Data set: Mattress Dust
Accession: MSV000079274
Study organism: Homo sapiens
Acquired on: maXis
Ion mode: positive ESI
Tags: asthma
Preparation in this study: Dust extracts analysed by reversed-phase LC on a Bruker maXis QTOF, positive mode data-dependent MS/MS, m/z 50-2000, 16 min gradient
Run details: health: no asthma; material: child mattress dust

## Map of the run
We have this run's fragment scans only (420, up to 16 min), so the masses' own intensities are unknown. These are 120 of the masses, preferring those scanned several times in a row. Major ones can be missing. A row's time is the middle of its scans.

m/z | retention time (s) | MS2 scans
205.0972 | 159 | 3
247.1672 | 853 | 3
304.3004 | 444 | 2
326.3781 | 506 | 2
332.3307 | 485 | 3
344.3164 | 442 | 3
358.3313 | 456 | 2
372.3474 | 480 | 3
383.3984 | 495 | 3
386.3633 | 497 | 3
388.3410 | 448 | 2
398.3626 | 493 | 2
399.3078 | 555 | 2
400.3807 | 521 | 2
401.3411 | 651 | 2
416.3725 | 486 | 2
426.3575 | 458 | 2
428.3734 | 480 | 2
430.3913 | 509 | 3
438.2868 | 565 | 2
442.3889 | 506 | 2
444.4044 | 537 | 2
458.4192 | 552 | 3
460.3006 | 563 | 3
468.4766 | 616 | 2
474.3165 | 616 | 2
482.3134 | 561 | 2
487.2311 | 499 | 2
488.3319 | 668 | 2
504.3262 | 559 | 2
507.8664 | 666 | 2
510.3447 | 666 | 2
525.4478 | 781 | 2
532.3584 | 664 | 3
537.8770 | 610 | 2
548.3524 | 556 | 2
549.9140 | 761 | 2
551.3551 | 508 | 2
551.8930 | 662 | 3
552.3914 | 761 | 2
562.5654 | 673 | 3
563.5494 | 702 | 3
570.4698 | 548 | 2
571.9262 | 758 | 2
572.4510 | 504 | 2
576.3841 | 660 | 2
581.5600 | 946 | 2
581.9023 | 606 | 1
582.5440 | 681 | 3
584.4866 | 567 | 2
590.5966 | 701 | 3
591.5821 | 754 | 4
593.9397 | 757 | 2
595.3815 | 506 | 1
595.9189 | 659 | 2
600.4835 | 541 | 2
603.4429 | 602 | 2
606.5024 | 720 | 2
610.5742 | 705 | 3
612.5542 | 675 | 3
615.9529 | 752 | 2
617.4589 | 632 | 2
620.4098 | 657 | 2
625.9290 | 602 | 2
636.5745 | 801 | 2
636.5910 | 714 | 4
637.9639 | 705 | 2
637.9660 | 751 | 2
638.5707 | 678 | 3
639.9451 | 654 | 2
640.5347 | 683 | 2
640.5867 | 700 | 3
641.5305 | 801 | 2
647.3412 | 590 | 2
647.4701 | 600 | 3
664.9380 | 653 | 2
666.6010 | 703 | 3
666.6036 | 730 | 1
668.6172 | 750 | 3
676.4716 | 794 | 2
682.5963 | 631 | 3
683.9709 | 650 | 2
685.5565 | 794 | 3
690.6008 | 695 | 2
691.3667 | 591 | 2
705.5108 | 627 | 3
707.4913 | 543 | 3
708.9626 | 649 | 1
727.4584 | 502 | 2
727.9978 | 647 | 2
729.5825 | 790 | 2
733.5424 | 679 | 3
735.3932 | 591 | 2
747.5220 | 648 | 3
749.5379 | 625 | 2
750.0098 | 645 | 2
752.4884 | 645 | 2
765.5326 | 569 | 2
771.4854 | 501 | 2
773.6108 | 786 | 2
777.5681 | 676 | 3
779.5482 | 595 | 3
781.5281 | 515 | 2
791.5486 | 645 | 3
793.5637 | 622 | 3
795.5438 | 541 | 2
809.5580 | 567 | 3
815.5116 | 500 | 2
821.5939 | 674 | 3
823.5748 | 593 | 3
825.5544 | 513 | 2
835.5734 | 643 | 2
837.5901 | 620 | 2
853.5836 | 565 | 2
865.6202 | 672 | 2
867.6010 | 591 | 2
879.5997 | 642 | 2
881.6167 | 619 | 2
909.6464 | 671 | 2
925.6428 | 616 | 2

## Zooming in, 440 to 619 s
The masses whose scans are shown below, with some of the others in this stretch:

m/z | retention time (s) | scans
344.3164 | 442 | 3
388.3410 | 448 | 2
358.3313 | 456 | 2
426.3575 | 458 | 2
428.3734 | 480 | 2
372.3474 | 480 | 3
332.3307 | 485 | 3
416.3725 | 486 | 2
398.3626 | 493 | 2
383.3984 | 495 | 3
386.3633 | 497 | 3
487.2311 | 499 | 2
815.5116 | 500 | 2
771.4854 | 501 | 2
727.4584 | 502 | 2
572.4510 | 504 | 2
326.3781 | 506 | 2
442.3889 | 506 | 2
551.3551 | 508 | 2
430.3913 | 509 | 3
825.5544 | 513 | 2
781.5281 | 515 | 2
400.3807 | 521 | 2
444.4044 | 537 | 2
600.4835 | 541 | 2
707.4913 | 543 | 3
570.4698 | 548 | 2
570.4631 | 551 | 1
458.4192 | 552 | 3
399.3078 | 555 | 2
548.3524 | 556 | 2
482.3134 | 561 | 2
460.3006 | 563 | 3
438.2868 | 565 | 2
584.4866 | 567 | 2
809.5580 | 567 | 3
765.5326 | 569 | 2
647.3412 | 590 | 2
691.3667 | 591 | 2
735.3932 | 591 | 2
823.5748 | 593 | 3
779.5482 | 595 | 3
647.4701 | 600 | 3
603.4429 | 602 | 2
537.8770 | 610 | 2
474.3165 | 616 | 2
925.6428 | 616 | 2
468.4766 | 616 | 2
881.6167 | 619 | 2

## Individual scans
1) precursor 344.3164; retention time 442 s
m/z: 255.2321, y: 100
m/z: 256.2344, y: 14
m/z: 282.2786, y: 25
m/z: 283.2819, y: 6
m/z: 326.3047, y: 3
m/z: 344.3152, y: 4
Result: Best ion formula, uncertain: C20H42NO3+. Estimated probability 0.74.
Peak formulas, by exact mass: 255.2321 = C16H31O2+ (loss of C4H11NO); 282.2786 = C18H36NO+ (loss of C2H6O2); 344.3152 = C20H42NO3+ precursor

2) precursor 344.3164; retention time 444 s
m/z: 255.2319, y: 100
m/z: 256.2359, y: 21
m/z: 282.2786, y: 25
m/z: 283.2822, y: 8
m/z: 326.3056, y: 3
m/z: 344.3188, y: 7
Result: Best ion formula, uncertain: C20H42NO3+. Estimated probability 0.74.
Peak formulas, by exact mass: 255.2319 = C16H31O2+ (loss of C4H11NO); 282.2786 = C18H36NO+ (loss of C2H6O2); 344.3188 = C20H42NO3+ precursor

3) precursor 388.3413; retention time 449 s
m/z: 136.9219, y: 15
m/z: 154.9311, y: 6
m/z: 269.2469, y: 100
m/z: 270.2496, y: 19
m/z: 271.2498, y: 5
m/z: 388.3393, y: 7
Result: C22H46NO4+; most likely C22H46NO4 as [M]+. No structure assigned. Estimated probability 0.79.
Structure candidates for C22H46NO4 [M]+, most likely first: CCCCCCCCCCCCCCC(=O)OCC[N+](C)(CCO)CCO (in silico) 0.16; CCCCCCCCCCCCCC(=O)OCCC[N+](C)(CCO)CCO (in silico) 0.03; not listed 0.81
Peak formulas, by exact mass: 269.2469 = C17H33O2+; 388.3393 = C22H46NO4+ precursor

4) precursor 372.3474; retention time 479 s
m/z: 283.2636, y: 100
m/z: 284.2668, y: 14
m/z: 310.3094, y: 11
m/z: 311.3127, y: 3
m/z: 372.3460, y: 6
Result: C22H46NO3+; most likely C22H45NO3 as [M+H]+. No structure assigned. Estimated probability 0.82.
Structure candidates for C22H46NO3 [M]+, most likely first: 2-hexadecanoyloxyethyl-(2-hydroxyethyl)-dimethylazanium, CCCCCCCCCCCCCCCC(=O)OCC[N+](C)(C)CCO 0.11; not listed 0.89
Peak formulas, by exact mass: 283.2636 = C18H35O2+ (loss of C4H11NO); 310.3094 = C20H40NO+ (loss of C2H6O2); 372.3460 = C22H46NO3+ precursor

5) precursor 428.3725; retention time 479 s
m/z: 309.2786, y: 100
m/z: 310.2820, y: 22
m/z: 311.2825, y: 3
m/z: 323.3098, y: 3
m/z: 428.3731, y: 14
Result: [M]+ of C25H50NO4; a weak lead is CCCCCCCCC=CCCCCCCCC(=O)OCC[N+](C)(CCO)CCO or something close to it. Estimated probability 0.59.
Peak formulas, by exact mass: 309.2786 = C20H37O2+; 428.3731 = C25H50NO4+ precursor

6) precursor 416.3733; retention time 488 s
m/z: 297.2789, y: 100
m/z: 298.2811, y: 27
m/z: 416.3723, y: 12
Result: Best ion formula, uncertain: C24H50NO4+. Estimated probability 0.75.
Structure candidates for C24H50NO4 [M]+, most likely first: CCCCCCCCCCCCCCCCC(=O)OCC[N+](C)(CCO)CCO (in silico) 0.11; not listed 0.89
Peak formulas, by exact mass: 297.2789 = C19H37O2+; 416.3723 = C24H50NO4+ precursor

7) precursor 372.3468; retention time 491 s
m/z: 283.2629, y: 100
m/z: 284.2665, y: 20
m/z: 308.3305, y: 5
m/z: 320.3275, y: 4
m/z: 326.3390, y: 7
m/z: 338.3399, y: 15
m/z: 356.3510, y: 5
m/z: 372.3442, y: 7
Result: [M]+ of C22H46NO3; probably 2-hexadecanoyloxyethyl-(2-hydroxyethyl)-dimethylazanium, CCCCCCCCCCCCCCCC(=O)OCC[N+](C)(C)CCO or a near isomer. Estimated probability 0.80.
Peak formulas, by exact mass: 283.2629 = C18H35O2+ (loss of C4H11NO); 308.3305 = C21H42N+ (loss of CH2O2 + H2O); 326.3390 = C21H44NO+ (loss of CH2O2); 372.3442 = C22H46NO3+ precursor

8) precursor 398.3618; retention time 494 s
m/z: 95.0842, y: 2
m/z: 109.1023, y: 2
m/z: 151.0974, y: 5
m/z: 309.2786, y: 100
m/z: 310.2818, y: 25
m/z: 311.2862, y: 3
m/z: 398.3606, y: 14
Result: [M]+ of C24H48NO3; a weak lead is CCCCCCCCC=CCCCCCCCC(=O)OCC[N+](C)(C)CCO or something close to it. Estimated probability 0.58. Class: Fatty Acyls.
Peak formulas, by exact mass: 309.2786 = C20H37O2+ (loss of C4H11NO); 398.3606 = C24H48NO3+ precursor

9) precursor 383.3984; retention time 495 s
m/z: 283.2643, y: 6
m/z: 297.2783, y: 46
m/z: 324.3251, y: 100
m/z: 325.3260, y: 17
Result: [M]+ of C24H51N2O; a weak lead is trimethyl-[3-(octadecanoylamino)propyl]azanium, CCCCCCCCCCCCCCCCCC(=O)NCCC[N+](C)(C)C or something close to it. Estimated probability 0.51. Class: Fatty Acyls.
Structure candidates for C24H51N2O [M]+, most likely first: trimethyl-[3-(octadecanoylamino)propyl]azanium, CCCCCCCCCCCCCCCCCC(=O)NCCC[N+](C)(C)C 0.42; trimethyl-[2-[methyl(octadecanoyl)amino]ethyl]azanium, CCCCCCCCCCCCCCCCCC(=O)N(C)CC[N+](C)(C)C 0.04; not listed 0.54
Peak formulas, by exact mass: 324.3251 = C21H42NO+ (loss of C3H9N)

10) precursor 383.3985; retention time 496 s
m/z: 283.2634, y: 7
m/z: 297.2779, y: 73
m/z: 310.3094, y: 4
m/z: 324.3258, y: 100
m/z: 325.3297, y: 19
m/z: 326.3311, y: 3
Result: [M]+ of C24H51N2O; a weak lead is trimethyl-[3-(octadecanoylamino)propyl]azanium, CCCCCCCCCCCCCCCCCC(=O)NCCC[N+](C)(C)C or something close to it. Estimated probability 0.51. Class: Fatty Acyls.
Structure candidates for C24H51N2O [M]+, most likely first: trimethyl-[3-(octadecanoylamino)propyl]azanium, CCCCCCCCCCCCCCCCCC(=O)NCCC[N+](C)(C)C 0.42; trimethyl-[2-[methyl(octadecanoyl)amino]ethyl]azanium, CCCCCCCCCCCCCCCCCC(=O)N(C)CC[N+](C)(C)C 0.04; not listed 0.54
Peak formulas, by exact mass: 310.3094 = C20H40NO+ (loss of C4H11N); 324.3258 = C21H42NO+ (loss of C3H9N)

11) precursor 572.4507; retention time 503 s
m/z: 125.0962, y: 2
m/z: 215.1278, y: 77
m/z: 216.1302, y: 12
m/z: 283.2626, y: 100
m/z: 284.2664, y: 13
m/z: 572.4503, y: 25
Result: Best ion formula, uncertain: C32H62NO7+. Estimated probability 0.67.
Structure candidates for C32H62NO7 [M]+, most likely first: CCCCCCCCCCCCCCCC(=O)OCC[N+](C)(CCO)CCOC(=O)CCCCCCCC(=O)O (in silico) 0.14; not listed 0.86
Peak formulas, by exact mass: 215.1278 = C11H19O4+; 283.2626 = C18H35O2+; 572.4503 = C32H62NO7+ precursor

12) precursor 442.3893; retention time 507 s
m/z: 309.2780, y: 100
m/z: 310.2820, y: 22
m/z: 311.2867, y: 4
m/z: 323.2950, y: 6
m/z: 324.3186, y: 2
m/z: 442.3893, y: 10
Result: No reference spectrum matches. Formula candidates: C26H52NO4+, score 0.29.

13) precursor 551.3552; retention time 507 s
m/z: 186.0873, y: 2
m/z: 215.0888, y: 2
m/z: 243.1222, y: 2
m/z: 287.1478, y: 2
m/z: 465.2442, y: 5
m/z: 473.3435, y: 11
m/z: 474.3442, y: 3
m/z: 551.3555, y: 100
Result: Best ion formula, uncertain: C29H52NaO8+.

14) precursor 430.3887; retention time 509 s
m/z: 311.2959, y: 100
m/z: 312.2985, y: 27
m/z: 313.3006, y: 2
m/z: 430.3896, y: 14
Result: [M]+ of C25H52NO4; a weak lead is bis(2-hydroxyethyl)-methyl-(2-octadecanoyloxyethyl)azanium, CCCCCCCCCCCCCCCCCC(=O)OCC[N+](C)(CCO)CCO or something close to it. Estimated probability 0.62.
Peak formulas, by exact mass: 311.2959 = C20H39O2+; 430.3896 = C25H52NO4+ precursor

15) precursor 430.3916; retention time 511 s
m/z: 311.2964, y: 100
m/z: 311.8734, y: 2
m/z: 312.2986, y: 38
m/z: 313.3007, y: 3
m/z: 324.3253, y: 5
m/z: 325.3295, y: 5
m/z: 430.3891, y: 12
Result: [M]+ of C25H52NO4; a weak lead is bis(2-hydroxyethyl)-methyl-(2-octadecanoyloxyethyl)azanium, CCCCCCCCCCCCCCCCCC(=O)OCC[N+](C)(CCO)CCO or something close to it. Estimated probability 0.62.
Peak formulas, by exact mass: 311.2964 = C20H39O2+; 324.3253 = C21H42NO+; 430.3891 = C25H52NO4+ precursor

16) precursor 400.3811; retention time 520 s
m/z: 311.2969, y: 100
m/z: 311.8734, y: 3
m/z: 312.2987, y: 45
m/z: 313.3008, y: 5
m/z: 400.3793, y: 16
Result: [M]+ of C24H50NO3; a weak lead is 2-hydroxyethyl-dimethyl-(2-octadecanoyloxyethyl)azanium, CCCCCCCCCCCCCCCCCC(=O)OCC[N+](C)(C)CCO or something close to it. Estimated probability 0.59.
Peak formulas, by exact mass: 311.2969 = C20H39O2+ (loss of C4H11NO); 400.3793 = C24H50NO3+ precursor

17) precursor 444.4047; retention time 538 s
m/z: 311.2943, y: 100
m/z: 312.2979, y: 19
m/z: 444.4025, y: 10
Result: Best ion formula, uncertain: C26H54NO4+. Estimated probability 0.68.
Structure candidates for C26H54NO4 [M]+, most likely first: CCCCCCCCCCCCCCCCCC(=O)OCC[N+](C)(C)CCOCCO (in silico) 0.11; not listed 0.89
Peak formulas, by exact mass: 311.2943 = C20H39O2+; 444.4025 = C26H54NO4+ precursor

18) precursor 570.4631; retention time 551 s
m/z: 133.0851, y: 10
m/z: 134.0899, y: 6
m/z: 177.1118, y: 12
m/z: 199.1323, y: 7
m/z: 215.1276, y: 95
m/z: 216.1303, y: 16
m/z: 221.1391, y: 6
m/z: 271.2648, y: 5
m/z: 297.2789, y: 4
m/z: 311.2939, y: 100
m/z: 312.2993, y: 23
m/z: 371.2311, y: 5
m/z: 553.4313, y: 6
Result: C29H64NO9+; most likely C29H60O9 as [M+NH4]+. No structure assigned. Estimated probability 0.87. Class: Organooxygen compounds. This scan alone may not settle the call.
Structure candidates for C29H60O9 [M+NH4]+, most likely first: CCCCCCCCCCCCCOCCOCCOCCOCCOCCOCCOCCOCCO 0.23; CC(C)CCCCCCCCCCOCCOCCOCCOCCOCCOCCOCCOCCO 0.08; not listed 0.69
Peak formulas, by exact mass: 133.0851 = C6H13O3+; 177.1118 = C8H17O4+; 199.1323 = C11H19O3+; 215.1276 = C11H19O4+; 221.1391 = C10H21O5+; 271.2648 = C17H35O2+; 297.2789 = C19H37O2+; 311.2939 = C20H39O2+; 371.2311 = C16H35O9+; 553.4313 = C29H61O9+ (loss of NH3)

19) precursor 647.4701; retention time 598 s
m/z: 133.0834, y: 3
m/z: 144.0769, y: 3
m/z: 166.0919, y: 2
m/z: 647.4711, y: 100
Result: Best ion formula, uncertain: C33H68NaO10+. This scan alone may not settle the call.

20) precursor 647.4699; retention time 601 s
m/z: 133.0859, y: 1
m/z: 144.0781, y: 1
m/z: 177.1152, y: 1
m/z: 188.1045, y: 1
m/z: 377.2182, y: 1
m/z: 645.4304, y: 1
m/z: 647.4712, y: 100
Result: C33H68NaO10+; most likely C33H68O10 as [M+Na]+. No structure assigned. This scan alone may not settle the call. Estimated probability 0.72.
Structure candidates for C33H68O10 [M+Na]+, most likely first: CCCCCCCCCCCCCCCOCCOCCOCCOCCOCCOCCOCCOCCOCCO 0.28; CCCCCCCCCCCCCOCCOCCOCCOCCOCCOCCOCCOCCOCCOCC 0.08; CCCCCCCCCCCCOCC(C)OCC(C)OCC(C)OCCOCCOCCOCCOCCOCCO 0.04; not listed 0.60
Peak formulas, by exact mass: 133.0859 = C6H13O3+; 377.2182 = C16H34NaO8+; 647.4712 = C33H68NaO10+ precursor

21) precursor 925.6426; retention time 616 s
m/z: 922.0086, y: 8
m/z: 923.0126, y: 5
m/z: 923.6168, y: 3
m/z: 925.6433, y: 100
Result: Ion formula C46H94NaO16+; adduct and structure open. Another ion of the same compound would help confirm this.

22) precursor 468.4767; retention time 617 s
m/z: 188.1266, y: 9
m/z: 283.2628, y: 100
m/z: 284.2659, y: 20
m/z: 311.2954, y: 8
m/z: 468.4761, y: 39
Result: Best ion formula, uncertain: C30H62NO2+. Estimated probability 0.81.
Peak formulas, by exact mass: 283.2628 = C18H35O2+; 311.2954 = C20H39O2+; 468.4761 = C30H62NO2+ precursor

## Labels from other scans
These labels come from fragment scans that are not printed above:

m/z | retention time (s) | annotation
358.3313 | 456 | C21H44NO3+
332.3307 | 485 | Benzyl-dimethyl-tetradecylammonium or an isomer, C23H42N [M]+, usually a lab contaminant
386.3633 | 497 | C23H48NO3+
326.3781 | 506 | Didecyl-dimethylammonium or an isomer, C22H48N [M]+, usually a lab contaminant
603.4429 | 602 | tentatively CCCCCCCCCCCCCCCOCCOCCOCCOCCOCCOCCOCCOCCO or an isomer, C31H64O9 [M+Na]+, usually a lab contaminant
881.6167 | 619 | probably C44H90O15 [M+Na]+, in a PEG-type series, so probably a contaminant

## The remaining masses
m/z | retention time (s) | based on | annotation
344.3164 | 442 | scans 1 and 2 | tentatively C20H42NO3+
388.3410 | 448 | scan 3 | probably C22H46NO4 [M]+
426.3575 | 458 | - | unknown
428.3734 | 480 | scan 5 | tentatively CCCCCCCCC=CCCCCCCCC(=O)OCC[N+](C)(CCO)CCO or an isomer, C25H50NO4 [M]+, usually a lab contaminant
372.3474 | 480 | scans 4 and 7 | likely 2-hexadecanoyloxyethyl-(2-hydroxyethyl)-dimethylazanium or an isomer, C22H46NO3 [M]+
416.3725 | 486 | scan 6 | tentatively C24H50NO4+
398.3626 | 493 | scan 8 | tentatively CCCCCCCCC=CCCCCCCCC(=O)OCC[N+](C)(C)CCO or an isomer, C24H48NO3 [M]+, usually a lab contaminant
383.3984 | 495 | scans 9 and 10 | tentatively trimethyl-[3-(octadecanoylamino)propyl]azanium or an isomer, C24H51N2O [M]+
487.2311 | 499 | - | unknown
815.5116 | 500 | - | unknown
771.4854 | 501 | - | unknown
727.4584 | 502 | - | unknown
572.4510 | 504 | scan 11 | tentatively C32H62NO7+
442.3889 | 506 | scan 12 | unknown
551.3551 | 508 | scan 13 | tentatively C29H52NaO8+
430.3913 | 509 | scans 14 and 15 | tentatively bis(2-hydroxyethyl)-methyl-(2-octadecanoyloxyethyl)azanium or an isomer, C25H52NO4 [M]+, usually a lab contaminant
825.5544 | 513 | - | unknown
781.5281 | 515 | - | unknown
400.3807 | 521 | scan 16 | tentatively 2-hydroxyethyl-dimethyl-(2-octadecanoyloxyethyl)azanium or an isomer, C24H50NO3 [M]+, usually a lab contaminant
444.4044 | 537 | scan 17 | tentatively C26H54NO4+
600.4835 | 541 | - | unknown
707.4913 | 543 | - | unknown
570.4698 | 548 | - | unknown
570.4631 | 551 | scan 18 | probably C29H60O9 [M+NH4]+
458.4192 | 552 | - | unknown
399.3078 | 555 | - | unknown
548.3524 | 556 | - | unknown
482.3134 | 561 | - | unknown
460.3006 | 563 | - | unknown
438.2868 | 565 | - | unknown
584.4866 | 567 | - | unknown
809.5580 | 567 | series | likely an ethoxylated polymer, one of a series with steps of C2H4O
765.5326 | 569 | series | likely an ethoxylated polymer, one of a series with steps of C2H4O
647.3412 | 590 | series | likely an ethoxylated polymer, one of a series with steps of C2H4O
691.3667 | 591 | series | likely an ethoxylated polymer, one of a series with steps of C2H4O
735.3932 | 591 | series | likely an ethoxylated polymer, one of a series with steps of C2H4O
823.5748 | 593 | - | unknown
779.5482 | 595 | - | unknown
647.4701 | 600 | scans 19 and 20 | probably C33H68O10 [M+Na]+
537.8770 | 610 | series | likely an ethoxylated polymer, one of a series with steps of C2H4O
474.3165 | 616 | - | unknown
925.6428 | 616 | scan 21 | probably C46H94NaO16+, in a PEG-type series, so probably a contaminant
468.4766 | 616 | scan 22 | tentatively C30H62NO2+